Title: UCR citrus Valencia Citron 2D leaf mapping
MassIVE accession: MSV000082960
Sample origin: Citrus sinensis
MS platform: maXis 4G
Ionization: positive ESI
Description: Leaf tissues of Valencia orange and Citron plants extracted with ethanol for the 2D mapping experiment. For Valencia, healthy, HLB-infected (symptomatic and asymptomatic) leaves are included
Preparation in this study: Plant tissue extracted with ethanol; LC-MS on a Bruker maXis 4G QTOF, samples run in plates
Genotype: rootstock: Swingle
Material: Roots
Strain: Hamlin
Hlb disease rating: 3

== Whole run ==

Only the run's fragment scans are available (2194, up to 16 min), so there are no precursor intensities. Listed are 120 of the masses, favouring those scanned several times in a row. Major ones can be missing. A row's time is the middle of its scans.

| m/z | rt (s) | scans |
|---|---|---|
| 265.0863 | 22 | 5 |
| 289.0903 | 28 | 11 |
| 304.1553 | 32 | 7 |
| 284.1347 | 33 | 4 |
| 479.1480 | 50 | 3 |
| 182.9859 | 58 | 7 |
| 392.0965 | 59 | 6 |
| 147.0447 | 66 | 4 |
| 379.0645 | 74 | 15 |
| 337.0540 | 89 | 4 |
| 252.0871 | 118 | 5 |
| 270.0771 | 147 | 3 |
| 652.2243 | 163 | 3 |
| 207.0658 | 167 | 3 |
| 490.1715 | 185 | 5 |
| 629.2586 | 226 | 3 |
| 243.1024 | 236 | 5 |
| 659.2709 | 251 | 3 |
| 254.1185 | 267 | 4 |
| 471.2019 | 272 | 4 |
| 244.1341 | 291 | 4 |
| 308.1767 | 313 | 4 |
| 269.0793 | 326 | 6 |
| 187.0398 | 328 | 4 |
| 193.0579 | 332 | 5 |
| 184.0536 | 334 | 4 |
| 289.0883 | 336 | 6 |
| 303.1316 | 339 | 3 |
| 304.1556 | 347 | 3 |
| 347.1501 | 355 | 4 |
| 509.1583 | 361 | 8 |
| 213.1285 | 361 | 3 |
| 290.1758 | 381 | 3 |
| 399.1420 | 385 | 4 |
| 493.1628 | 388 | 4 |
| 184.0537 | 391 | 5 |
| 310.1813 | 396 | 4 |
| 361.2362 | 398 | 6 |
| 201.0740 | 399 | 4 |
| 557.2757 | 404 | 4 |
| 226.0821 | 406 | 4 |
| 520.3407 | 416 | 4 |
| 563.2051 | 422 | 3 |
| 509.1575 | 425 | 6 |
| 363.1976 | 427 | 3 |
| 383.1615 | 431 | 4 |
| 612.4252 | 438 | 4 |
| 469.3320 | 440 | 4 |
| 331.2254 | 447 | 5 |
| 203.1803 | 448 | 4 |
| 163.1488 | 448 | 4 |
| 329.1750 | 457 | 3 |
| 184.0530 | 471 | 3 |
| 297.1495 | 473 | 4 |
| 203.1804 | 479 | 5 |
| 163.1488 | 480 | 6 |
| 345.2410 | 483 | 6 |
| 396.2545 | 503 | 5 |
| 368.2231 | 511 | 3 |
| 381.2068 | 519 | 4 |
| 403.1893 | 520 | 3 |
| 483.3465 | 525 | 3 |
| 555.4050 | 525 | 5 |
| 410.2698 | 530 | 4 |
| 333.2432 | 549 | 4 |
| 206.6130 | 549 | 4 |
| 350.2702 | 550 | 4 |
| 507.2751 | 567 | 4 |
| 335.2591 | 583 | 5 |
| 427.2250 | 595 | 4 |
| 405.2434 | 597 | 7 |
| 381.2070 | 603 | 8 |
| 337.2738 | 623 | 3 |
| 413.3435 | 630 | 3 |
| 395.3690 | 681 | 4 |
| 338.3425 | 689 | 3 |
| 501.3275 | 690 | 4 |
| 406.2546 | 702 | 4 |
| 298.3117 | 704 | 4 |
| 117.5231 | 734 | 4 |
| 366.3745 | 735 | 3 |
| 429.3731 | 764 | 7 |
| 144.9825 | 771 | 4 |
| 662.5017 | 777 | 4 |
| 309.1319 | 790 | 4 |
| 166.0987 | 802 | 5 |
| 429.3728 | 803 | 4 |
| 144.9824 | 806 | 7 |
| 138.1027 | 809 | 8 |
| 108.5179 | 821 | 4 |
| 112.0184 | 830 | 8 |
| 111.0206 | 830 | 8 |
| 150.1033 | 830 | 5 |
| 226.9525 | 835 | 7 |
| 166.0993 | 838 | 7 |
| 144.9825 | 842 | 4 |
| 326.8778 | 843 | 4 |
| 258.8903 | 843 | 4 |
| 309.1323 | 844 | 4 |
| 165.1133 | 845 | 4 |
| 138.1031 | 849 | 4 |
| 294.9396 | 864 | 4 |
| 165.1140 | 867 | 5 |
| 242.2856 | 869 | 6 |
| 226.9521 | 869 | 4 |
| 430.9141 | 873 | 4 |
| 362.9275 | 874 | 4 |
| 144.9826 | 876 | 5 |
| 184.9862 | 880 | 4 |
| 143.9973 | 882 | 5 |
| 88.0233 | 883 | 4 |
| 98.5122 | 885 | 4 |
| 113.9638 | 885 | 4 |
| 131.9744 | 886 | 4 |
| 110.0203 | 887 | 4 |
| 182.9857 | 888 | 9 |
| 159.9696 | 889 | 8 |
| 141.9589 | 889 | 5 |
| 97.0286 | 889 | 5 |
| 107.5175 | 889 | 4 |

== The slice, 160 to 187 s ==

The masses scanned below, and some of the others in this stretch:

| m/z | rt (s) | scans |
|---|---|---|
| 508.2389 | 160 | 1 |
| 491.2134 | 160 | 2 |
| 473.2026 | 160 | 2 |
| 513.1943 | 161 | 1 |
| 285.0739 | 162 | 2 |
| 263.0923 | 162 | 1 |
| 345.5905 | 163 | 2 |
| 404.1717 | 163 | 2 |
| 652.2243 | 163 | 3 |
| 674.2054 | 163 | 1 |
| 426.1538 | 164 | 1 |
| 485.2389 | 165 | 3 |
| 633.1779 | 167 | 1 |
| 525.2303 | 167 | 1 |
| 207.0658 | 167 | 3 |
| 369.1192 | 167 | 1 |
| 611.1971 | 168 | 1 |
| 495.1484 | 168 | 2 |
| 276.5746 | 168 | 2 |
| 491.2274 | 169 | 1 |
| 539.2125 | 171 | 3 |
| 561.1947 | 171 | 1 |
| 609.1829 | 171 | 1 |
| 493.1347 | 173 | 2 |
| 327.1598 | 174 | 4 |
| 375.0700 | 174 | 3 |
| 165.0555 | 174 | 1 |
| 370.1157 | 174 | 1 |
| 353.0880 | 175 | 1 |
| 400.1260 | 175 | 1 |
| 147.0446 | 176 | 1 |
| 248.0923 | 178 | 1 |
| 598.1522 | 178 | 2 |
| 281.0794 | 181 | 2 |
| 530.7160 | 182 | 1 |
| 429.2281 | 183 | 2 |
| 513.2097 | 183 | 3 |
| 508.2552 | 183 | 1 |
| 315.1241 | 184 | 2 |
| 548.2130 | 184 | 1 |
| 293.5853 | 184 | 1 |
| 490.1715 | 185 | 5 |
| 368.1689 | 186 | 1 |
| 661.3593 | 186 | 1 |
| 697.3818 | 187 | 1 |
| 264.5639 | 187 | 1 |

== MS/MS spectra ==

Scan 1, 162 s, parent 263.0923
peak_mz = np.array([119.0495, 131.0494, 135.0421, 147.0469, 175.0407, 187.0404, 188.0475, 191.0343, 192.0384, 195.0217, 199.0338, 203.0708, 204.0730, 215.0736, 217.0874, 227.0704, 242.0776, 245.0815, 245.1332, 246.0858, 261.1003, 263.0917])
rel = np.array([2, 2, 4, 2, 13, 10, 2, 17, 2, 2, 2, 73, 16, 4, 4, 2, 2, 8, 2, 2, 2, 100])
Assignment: Composition C14H15O5+; not identified further. Class: Coumarins and derivatives.
Fragment ions:
- 263.0917 = C14H15O5+ (precursor)
- 245.0815 = C14H13O4+ (loss of H2O)
- 217.0874 = C13H13O3+ (loss of CH2O2)
- 203.0708 = C12H11O3+ (loss of C2H4O2)
- 191.0343 = C10H7O4+ (loss of C4H8O)
- 187.0404 = C11H7O3+ (loss of C3H8O2)
- 175.0407 = C10H7O3+ (loss of C4H8O2)

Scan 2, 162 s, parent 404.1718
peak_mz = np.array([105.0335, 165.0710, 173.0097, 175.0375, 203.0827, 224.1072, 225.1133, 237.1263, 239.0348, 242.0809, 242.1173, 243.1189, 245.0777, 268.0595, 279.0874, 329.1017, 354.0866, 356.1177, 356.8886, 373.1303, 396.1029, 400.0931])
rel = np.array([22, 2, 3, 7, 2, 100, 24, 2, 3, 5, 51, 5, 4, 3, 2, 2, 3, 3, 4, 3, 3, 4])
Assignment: Tentatively O=C(NCC(OC1OC(CO)C(O)C(O)C1O)c1ccccc1)c1ccccc1 or a related isomer (C21H25NO7, [M+H]+).
Fragment ions:
- 242.1173 = C15H16NO2+ (loss of C6H10O5)
- 242.0809 = C14H12NO3+ (loss of C7H14O4)
- 224.1072 = C15H14NO+ (loss of C6H12O6)
- 105.0335 = C7H5O+

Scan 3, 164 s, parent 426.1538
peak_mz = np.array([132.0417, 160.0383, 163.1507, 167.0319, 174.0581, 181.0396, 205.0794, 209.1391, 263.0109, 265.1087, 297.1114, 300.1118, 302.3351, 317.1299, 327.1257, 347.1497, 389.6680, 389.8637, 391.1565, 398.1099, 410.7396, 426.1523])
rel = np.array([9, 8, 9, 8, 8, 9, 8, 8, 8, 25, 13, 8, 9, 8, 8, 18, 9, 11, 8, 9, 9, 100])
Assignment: Comes out with scan 2, and the two masses fit one molecule, C21H25NO7, as [M+H]+ there and [M+Na]+ here. The ion is then C21H25NNaO7+.

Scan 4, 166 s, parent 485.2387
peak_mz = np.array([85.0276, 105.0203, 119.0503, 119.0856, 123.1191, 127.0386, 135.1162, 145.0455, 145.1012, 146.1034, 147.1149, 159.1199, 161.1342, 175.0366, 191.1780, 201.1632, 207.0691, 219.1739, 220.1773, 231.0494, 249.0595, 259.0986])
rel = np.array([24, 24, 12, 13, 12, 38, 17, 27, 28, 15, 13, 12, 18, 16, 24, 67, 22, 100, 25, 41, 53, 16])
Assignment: Composition C24H37O10+; not identified further. Class: Prenol lipids.
Fragment ions:
- 259.0986 = C15H15O4+
- 249.0595 = C9H13O8+
- 231.0494 = C9H11O7+
- 219.1739 = C15H23O+
- 201.1632 = C15H21+
- 161.1342 = C12H17+
- 145.1012 = C11H13+
- 135.1162 = C10H15+
- 127.0386 = C6H7O3+
- 119.0856 = C9H11+
- 119.0503 = C8H7O+
- 85.0276 = C4H5O2+

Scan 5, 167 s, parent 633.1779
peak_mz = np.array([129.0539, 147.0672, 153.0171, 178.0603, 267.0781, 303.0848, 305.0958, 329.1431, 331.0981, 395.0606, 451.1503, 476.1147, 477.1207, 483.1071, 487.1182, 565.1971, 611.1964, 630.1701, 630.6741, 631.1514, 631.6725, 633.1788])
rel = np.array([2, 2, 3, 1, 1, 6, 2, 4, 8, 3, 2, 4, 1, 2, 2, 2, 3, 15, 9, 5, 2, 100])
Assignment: Best ion formula, uncertain: C28H34NaO15+.
Fragment ions:
- 633.1788 = C28H34NaO15+ (precursor)
- 565.1971 = C27H33O13+ (loss of CHNaO2)
- 487.1182 = C22H24NaO11+ (loss of C6H10O4)
- 329.1431 = C12H25O10+
- 267.0781 = C18H12NaO+
- 153.0171 = C5H6NaO4+

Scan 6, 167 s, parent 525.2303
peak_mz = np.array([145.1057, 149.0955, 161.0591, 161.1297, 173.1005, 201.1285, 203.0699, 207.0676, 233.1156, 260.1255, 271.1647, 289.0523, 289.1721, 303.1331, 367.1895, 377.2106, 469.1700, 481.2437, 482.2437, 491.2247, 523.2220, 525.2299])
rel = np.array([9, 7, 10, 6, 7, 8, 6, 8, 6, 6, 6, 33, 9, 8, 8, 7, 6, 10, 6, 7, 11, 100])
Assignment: Best ion formula, uncertain: C24H38NaO11+.
Fragment ions:
- 525.2299 = C24H38NaO11+ (precursor)
- 481.2437 = C23H38NaO9+ (loss of CO2)
- 469.1700 = C20H30NaO11+ (loss of C4H8)
- 289.0523 = C9H14NaO9+
- 207.0676 = C11H11O4+
- 201.1285 = C14H17O+

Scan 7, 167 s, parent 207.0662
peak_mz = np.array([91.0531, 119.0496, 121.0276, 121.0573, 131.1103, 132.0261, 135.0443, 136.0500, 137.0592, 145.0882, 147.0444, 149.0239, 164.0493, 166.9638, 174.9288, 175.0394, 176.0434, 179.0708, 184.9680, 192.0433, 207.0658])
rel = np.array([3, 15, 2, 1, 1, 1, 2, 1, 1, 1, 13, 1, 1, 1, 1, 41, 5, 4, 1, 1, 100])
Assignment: Composition C11H11O4+; not identified further. Class: Cinnamic acids and derivatives.
Fragment ions:
- 207.0658 = C11H11O4+ (precursor)
- 179.0708 = C10H11O3+ (loss of CO)
- 175.0394 = C10H7O3+ (loss of CH4O)
- 147.0444 = C9H7O2+ (loss of C2H4O2)
- 121.0276 = C7H5O2+ (loss of C4H6O2)
- 119.0496 = C8H7O+ (loss of C3H4O3)
- 91.0531 = C7H7+ (loss of C4H4O4)

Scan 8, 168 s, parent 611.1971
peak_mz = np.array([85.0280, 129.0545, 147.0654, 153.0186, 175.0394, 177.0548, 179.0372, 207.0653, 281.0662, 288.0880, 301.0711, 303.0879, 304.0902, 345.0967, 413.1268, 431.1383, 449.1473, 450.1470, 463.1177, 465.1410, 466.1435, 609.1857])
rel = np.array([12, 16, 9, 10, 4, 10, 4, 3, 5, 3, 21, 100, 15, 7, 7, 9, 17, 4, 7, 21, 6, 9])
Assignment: Formula C28H34O15, ion [M+H]+. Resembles Hesperidin (COc1ccc(C2CC(=O)c3c(O)cc(OC4OC(COC5OC(C)C(O)C(O)C5O)C(O)C(O)C4O)cc3O2)cc1O) but not peak for peak; possibly an isomer. Could also be Neohesperidin (COc1ccc(C2CC(=O)c3c(O)cc(OC4OC(CO)C(O)C(O)C4OC4OC(C)C(O)C(O)C4O)cc3O2)cc1O). (Phenylpropanoids and polyketides / Flavonoids).
Fragment ions:
- 465.1410 = C22H25O11+ (loss of C6H10O4)
- 449.1473 = C22H25O10+ (loss of C6H10O5)
- 345.0967 = C18H17O7+
- 303.0879 = C16H15O6+
- 177.0548 = C10H9O3+
- 153.0186 = C7H5O4+
- 147.0654 = C6H11O4+
- 129.0545 = C6H9O3+
- 85.0280 = C4H5O2+

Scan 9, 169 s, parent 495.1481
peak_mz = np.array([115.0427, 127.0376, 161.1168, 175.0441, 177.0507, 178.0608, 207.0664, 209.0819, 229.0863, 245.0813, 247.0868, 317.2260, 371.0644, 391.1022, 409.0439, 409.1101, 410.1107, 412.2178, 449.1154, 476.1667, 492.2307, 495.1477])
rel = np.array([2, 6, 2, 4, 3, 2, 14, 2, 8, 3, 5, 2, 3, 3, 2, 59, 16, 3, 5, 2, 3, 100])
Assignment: Best ion formula, uncertain: C21H28NaO12+.
Structure candidates for C21H28O12 [M+Na]+, most likely first:
- COc1cc(C=CC(=O)OCC2OC(OC(C)(C)C(=O)O)C(O)C(O)C2O)cc(OC)c1O 0.18
- other 0.82
Fragment ions:
- 409.1101 = C17H22NaO10+ (loss of C4H6O2)
- 371.0644 = C15H15O11+ (loss of C6H13NaO)
- 229.0863 = C14H13O3+
- 207.0664 = C11H11O4+
- 161.1168 = C8H17O3+
- 127.0376 = C4H8NaO3+

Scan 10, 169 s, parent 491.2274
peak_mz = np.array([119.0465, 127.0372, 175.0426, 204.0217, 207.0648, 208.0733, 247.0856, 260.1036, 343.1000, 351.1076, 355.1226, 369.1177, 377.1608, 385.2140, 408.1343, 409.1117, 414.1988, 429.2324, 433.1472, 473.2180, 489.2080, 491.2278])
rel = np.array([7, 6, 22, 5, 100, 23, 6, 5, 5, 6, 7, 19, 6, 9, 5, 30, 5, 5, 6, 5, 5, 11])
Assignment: Best ion formula, uncertain: C26H35O9+. This scan alone may not settle the call.
Fragment ions:
- 491.2278 = C26H35O9+ (precursor)
- 473.2180 = C26H33O8+ (loss of H2O)
- 433.1472 = C22H25O9+ (loss of C4H10)
- 377.1608 = C20H25O7+ (loss of C6H10O2)
- 369.1177 = C17H21O9+ (loss of C9H14)
- 351.1076 = C17H19O8+ (loss of C9H16O)
- 343.1000 = C15H19O9+ (loss of C11H16)
- 207.0648 = C11H11O4+

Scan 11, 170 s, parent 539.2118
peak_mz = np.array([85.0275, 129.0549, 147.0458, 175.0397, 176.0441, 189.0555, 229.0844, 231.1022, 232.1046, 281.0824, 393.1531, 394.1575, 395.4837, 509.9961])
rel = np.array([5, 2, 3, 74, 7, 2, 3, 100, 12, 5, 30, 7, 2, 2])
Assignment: Ion C26H35O12+, likely [M+H]+ of C26H34O12; structure open. Class: Coumarins and derivatives.
Structure candidates for C26H34O12 [M+H]+, most likely first:
- CC(C)=CCc1c(OC2OC(COC3OC(C)C(O)C(O)C3O)C(O)C(O)C2O)ccc2ccc(=O)oc12 (in silico) 0.18
- other 0.82
Fragment ions:
- 393.1531 = C20H25O8+ (loss of C6H10O4)
- 281.0824 = C17H13O4+
- 231.1022 = C14H15O3+
- 175.0397 = C10H7O3+
- 85.0275 = C4H5O2+

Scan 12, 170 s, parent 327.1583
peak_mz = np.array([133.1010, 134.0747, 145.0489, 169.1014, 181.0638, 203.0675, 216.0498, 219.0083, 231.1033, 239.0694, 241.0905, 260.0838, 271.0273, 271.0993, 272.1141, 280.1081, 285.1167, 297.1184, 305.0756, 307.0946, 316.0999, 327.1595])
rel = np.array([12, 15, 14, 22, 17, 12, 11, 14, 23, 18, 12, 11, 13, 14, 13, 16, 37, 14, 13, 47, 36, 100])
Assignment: Best ion formula, uncertain: C20H23O4+. Much of the strong signal is not assigned to this ion.

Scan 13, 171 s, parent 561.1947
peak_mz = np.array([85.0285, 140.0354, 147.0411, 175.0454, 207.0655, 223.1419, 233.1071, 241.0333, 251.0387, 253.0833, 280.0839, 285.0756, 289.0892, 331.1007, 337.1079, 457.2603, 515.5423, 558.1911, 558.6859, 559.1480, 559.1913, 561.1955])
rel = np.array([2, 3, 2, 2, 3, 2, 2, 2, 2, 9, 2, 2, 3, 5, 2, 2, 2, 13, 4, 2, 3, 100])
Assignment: Appears at about the same time as scan 11, and the two masses fit one molecule, C26H34O12, as [M+H]+ there and [M+Na]+ here. So this ion is probably C26H34NaO12+.

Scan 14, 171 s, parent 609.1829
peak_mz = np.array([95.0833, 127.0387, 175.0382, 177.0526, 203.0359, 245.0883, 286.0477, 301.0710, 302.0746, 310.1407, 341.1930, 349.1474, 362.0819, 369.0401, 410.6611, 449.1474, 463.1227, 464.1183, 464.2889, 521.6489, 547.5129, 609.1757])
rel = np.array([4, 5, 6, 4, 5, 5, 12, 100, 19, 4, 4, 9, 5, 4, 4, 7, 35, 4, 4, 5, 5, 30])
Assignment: Likely Diosmin, COc1ccc(-c2cc(=O)c3c(O)cc(OC4OC(COC5OC(C)C(O)C(O)C5O)C(O)C(O)C4O)cc3o2)cc1O or a close isomer (C28H32O15, [M+H]+).
Structure candidates, most likely first:
- Diosmin, COc1ccc(-c2cc(=O)c3c(O)cc(OC4OC(COC5OC(C)C(O)C(O)C5O)C(O)C(O)C4O)cc3o2)cc1O as [M+H]+ 0.44
- Diosmetin-7-O-neohesperidoside, COc1ccc(-c2cc(=O)c3c(O)cc(OC4OC(CO)C(O)C(O)C4OC4OC(C)C(O)C(O)C4O)cc3o2)cc1O as [M+H]+ 0.05
- COc1ccc(-c2oc3cc(OC4OC(CO)C(O)C(O)C4OC4OC(C)C(O)C(O)C4O)cc(O)c3c(=O)c2O)cc1 as [M+H]+ 0.04
- COc1cc(-c2[o+]c3cc(O)cc(O)c3cc2OC2OC(COC3OC(C)C(O)C(O)C3O)C(O)C(O)C2O)ccc1O as [M]+ 0.03
- other 0.44
Fragment ions:
- 609.1757 = C28H33O15+ (precursor)
- 463.1227 = C22H23O11+ (loss of C6H10O4)
- 341.1930 = C25H25O+
- 301.0710 = C16H13O6+
- 245.0883 = C7H17O9+
- 203.0359 = C11H7O4+
- 175.0382 = C10H7O3+
- 127.0387 = C6H7O3+

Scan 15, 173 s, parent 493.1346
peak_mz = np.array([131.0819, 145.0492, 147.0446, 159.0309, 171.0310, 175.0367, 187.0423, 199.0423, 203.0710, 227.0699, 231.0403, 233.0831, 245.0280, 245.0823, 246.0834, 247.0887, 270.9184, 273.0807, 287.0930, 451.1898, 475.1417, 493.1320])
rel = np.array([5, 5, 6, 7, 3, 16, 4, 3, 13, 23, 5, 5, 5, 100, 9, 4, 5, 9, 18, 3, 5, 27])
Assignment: Composition C23H25O12+; not identified further. Class: Coumarins and derivatives.
Fragment ions:
- 493.1320 = C23H25O12+ (precursor)
- 287.0930 = C16H15O5+
- 273.0807 = C8H17O10+
- 245.0823 = C14H13O4+
- 245.0280 = C9H9O8+
- 233.0831 = C13H13O4+
- 227.0699 = C14H11O3+
- 203.0710 = C12H11O3+
- 147.0446 = C9H7O2+
- 145.0492 = C6H9O4+

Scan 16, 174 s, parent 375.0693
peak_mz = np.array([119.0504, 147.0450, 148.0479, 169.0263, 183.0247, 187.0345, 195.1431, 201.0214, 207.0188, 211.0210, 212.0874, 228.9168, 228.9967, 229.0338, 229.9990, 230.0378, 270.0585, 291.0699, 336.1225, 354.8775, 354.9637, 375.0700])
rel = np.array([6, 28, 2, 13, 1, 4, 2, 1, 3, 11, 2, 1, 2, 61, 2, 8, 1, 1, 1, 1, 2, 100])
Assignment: Ion C16H16NaO9+, likely [M+Na]+ of C16H16O9; structure open.
Structure candidates for C16H16O9 [M+Na]+, most likely first:
- COC(=O)CC(C(=O)O)C(OC(=O)C=Cc1ccc(O)cc1)C(=O)O 0.17
- COC(=O)C(CC(=O)O)C(OC(=O)C=Cc1ccc(O)cc1)C(=O)O (in silico) 0.07
- other 0.76
Fragment ions:
- 375.0700 = C16H16NaO9+ (precursor)
- 211.0210 = C7H8NaO6+ (loss of C9H8O3)
- 169.0263 = C9H6NaO2+
- 147.0450 = C9H7O2+
- 119.0504 = C8H7O+

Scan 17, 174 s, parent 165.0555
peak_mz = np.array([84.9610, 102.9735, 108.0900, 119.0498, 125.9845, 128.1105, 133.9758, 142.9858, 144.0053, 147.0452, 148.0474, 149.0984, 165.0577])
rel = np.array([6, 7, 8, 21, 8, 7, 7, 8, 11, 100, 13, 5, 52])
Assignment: Mass differences fit H2O to 147.0452, CH2O2 to 119.0498. Ranked ion formulas (unconfirmed): C9H9O3+, score 0.90. Top candidate: [M+H]+ of C9H8O3. If C9H9O3+: assigned product ions: 147.0452 C9H7O2+, 119.0498 C8H7O+. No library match.

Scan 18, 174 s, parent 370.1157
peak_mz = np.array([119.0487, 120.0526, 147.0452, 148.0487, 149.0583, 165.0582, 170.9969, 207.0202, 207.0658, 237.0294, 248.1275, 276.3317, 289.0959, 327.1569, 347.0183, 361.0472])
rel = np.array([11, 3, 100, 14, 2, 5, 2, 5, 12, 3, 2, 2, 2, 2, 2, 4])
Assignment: Comes out with scan 16, and the two masses fit one molecule, C16H16O9, as [M+Na]+ there and [M+NH4]+ here. That would make the ion C16H20NO9+.
Structure candidates for C16H16O9 [M+NH4]+, most likely first:
- COC(=O)CC(C(=O)O)C(OC(=O)C=Cc1ccc(O)cc1)C(=O)O 0.13
- COC(=O)C(CC(=O)O)C(OC(=O)C=Cc1ccc(O)cc1)C(=O)O (in silico) 0.05
- other 0.82
Fragment ions:
- 207.0658 = C11H11O4+ (loss of C5H9NO5)
- 147.0452 = C9H7O2+
- 119.0487 = C8H7O+

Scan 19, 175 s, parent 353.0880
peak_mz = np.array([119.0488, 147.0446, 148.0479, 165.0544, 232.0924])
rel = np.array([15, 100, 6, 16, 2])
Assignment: Elutes with scan 16, and the two masses fit one molecule, C16H16O9, as [M+Na]+ there and [M+H]+ here. So this ion is probably C16H17O9+.
Fragment ions:
- 165.0544 = C9H9O3+ (loss of C7H8O6)
- 147.0446 = C9H7O2+
- 119.0488 = C8H7O+

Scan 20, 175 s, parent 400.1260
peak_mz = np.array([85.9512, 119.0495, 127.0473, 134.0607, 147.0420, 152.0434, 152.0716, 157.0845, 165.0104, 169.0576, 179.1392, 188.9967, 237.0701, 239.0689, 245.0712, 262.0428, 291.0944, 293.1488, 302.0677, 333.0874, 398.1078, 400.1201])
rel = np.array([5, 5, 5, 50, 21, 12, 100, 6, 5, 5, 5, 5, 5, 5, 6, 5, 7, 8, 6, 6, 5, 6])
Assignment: Ion C17H22NO10+, likely [M+H]+ of C17H21NO10; structure open. This scan alone may not settle the call.
Structure candidates for C17H21NO10 [M+H]+, most likely first:
- CNc1ccccc1C(=O)OC1OC(COC(=O)CC(=O)O)C(O)C(O)C1O (in silico) 0.11
- other 0.89
Fragment ions:
- 400.1201 = C17H22NO10+ (precursor)
- 302.0677 = C15H12NO6+
- 239.0689 = C15H11O3+
- 152.0716 = C8H10NO2+
- 134.0607 = C8H8NO+
- 119.0495 = C8H7O+

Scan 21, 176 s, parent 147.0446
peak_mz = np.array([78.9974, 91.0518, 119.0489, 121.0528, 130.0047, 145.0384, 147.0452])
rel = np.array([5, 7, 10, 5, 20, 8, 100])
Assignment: Composition C9H7O2+; not identified further. This scan alone may not settle the call.

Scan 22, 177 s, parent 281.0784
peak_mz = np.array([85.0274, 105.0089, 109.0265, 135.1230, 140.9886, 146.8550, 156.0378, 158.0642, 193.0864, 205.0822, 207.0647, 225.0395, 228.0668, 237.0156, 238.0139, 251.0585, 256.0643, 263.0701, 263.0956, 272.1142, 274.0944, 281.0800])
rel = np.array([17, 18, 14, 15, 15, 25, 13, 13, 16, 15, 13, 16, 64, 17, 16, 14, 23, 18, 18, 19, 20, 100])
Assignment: Composition C15H14NaO4+; not identified further. Another ion of the same compound would help confirm this. Much of the strong signal is not assigned to this ion.

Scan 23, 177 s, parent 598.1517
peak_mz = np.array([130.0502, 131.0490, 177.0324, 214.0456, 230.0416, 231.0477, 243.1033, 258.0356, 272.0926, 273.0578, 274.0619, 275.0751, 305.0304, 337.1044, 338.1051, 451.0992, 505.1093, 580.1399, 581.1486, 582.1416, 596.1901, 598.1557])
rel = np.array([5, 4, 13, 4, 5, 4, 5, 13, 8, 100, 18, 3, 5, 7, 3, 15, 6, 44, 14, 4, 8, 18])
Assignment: Mass differences fit H2O to 580.1399. Ranked ion formulas (unconfirmed): C27H29NNaO13+, score 0.65; C33H28NO8S+, score 0.26. Top candidate: [M+Na]+ of C27H29NO13. If C27H29NNaO13+: peaks explained: 580.1399 C27H27NNaO12+, 505.1093 C25H22NaO10+, 451.0992 C22H20NaO9+, 337.1044 C18H18NaO5+, 272.0926 C15H14NO4+, 243.1033 C15H15O3+, 231.0477 C7H12NaO7+, 230.0416 C10H9NNaO4+, 130.0502 C5H8NO3+. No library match.

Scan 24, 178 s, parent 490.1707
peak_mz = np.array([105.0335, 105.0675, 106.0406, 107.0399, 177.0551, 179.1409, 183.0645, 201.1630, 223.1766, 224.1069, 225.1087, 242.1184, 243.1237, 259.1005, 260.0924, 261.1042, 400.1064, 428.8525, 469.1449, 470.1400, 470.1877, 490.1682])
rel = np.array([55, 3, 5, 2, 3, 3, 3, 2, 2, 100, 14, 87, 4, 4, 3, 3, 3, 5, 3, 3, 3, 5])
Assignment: Ion C24H28NO10+, likely [M+H]+ of C24H27NO10; structure open.
Structure candidates for C24H27NO10 [M+H]+, most likely first:
- O=C(O)CC(=O)OCC1OC(OC(CNC(=O)c2ccccc2)c2ccccc2)C(O)C(O)C1O (in silico) 0.19
- other 0.81
Fragment ions:
- 490.1682 = C24H28NO10+ (precursor)
- 242.1184 = C15H16NO2+
- 224.1069 = C15H14NO+
- 105.0335 = C7H5O+

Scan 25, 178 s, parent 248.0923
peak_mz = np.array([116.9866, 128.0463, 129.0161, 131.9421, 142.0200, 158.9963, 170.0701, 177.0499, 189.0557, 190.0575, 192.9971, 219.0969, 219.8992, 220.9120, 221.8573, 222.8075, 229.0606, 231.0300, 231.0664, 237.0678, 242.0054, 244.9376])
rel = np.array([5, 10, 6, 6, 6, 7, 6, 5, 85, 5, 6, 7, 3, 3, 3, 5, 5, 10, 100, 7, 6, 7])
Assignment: Composition C13H14NO4+; not identified further. Another ion of the same compound would help confirm this.
Fragment ions:
- 231.0664 = C13H11O4+ (loss of NH3)
- 189.0557 = C11H9O3+ (loss of C2H5NO)

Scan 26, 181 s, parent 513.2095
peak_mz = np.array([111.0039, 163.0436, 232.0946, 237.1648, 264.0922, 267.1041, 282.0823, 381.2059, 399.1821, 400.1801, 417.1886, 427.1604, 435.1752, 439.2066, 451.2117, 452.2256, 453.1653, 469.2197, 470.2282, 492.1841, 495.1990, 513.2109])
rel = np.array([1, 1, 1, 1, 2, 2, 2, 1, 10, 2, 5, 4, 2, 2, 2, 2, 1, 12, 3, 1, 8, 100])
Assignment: Best ion formula, uncertain: C26H34NaO9+.
Fragment ions:
- 513.2109 = C26H34NaO9+ (precursor)
- 495.1990 = C26H32NaO8+ (loss of H2O)
- 469.2197 = C25H34NaO7+ (loss of CO2)
- 451.2117 = C25H32NaO6+ (loss of CH2O3)
- 439.2066 = C24H32NaO6+ (loss of C2H2O3)
- 435.1752 = C24H28NaO6+ (loss of C2H6O3)
- 267.1041 = C17H15O3+
- 237.1648 = C18H21+

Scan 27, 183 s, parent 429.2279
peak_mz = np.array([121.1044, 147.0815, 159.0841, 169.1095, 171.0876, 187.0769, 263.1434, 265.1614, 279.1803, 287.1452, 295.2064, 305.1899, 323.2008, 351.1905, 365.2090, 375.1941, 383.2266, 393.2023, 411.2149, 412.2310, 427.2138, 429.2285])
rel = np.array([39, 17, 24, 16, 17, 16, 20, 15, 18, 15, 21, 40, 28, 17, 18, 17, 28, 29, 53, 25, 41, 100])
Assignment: Best ion formula, uncertain: C25H33O6+.

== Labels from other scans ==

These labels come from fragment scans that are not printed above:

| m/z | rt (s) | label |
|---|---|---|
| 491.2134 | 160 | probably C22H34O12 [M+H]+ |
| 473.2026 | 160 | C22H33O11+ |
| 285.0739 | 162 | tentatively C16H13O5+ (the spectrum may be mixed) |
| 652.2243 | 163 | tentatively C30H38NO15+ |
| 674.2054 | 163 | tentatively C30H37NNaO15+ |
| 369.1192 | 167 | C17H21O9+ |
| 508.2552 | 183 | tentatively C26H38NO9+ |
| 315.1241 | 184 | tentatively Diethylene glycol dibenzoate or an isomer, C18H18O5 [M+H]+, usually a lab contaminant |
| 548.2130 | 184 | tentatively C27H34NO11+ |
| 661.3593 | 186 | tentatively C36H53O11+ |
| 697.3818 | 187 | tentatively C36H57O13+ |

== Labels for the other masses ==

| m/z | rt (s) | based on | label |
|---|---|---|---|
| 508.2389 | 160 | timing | probably [M+NH4]+ of the molecule that gives 491.2134 (C22H34O12) |
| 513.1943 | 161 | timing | probably [M+Na]+ of the molecule that gives 491.2134 (C22H34O12) |
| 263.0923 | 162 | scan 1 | C14H15O5+ |
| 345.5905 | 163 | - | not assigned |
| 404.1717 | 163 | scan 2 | tentatively O=C(NCC(OC1OC(CO)C(O)C(O)C1O)c1ccccc1)c1ccccc1 or an isomer, C21H25NO7 [M+H]+ |
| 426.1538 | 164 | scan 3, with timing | probably [M+Na]+ of the molecule that gives 404.1717 (C21H25NO7) |
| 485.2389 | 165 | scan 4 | C24H37O10+ |
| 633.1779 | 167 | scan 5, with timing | probably [M+Na]+ of the molecule that gives 611.1971 (tentatively Hesperidin or an isomer) |
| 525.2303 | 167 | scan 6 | tentatively C24H38NaO11+ |
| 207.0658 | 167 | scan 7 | C11H11O4+ |
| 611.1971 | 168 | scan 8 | tentatively Hesperidin or an isomer, C28H34O15 [M+H]+ |
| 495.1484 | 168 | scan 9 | tentatively C21H28NaO12+ |
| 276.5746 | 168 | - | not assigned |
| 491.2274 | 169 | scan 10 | tentatively C26H35O9+ |
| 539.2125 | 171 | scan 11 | probably C26H34O12 [M+H]+ |
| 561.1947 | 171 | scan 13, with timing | probably [M+Na]+ of the molecule that gives 539.2125 (C26H34O12) |
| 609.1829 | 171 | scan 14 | likely Diosmin or an isomer, C28H32O15 [M+H]+ |
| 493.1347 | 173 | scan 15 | C23H25O12+ |
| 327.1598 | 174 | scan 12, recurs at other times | tentatively C20H23O4+ (the spectrum may be mixed) (perhaps background, or a peak's tail) |
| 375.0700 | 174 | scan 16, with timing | probably [M+Na]+ of the molecule that gives 370.1157 (C16H16O9) |
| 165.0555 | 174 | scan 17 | not assigned |
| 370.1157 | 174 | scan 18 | probably C16H16O9 [M+NH4]+ |
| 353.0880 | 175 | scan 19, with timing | probably [M+H]+ of the molecule that gives 370.1157 (C16H16O9) |
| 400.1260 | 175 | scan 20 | probably C17H21NO10 [M+H]+ |
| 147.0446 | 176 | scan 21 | probably C9H7O2+ |
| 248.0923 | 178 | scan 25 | probably C13H14NO4+ |
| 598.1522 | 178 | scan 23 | not assigned |
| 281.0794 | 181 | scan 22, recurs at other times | probably C15H14NaO4+ (the spectrum may be mixed) (perhaps background, or a peak's tail) |
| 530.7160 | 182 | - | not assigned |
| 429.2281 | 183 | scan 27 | tentatively C25H33O6+ |
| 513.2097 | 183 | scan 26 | tentatively C26H34NaO9+ |
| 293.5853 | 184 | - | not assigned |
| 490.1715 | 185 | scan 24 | probably C24H27NO10 [M+H]+ |
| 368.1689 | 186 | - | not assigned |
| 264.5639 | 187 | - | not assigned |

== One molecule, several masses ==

- At 160 s, 3 masses probably come from one molecule, C22H34O12: 491.2134 [M+H]+, 513.1943 [M+Na]+ and 508.2389 [M+NH4]+.
- At 163 s, 2 masses probably come from one molecule, tentatively O=C(NCC(OC1OC(CO)C(O)C(O)C1O)c1ccccc1)c1ccccc1 or an isomer (C21H25NO7): 404.1717 [M+H]+ and 426.1538 [M+Na]+.
- At 168 s, 2 masses probably come from one molecule, tentatively Hesperidin or an isomer (C28H34O15): 611.1971 [M+H]+ and 633.1779 [M+Na]+.
- At 171 s, 2 masses probably come from one molecule, C26H34O12: 539.2125 [M+H]+ and 561.1947 [M+Na]+.
- At 174 s, 3 masses probably come from one molecule, C16H16O9: 370.1157 [M+NH4]+, 353.0880 [M+H]+ and 375.0700 [M+Na]+.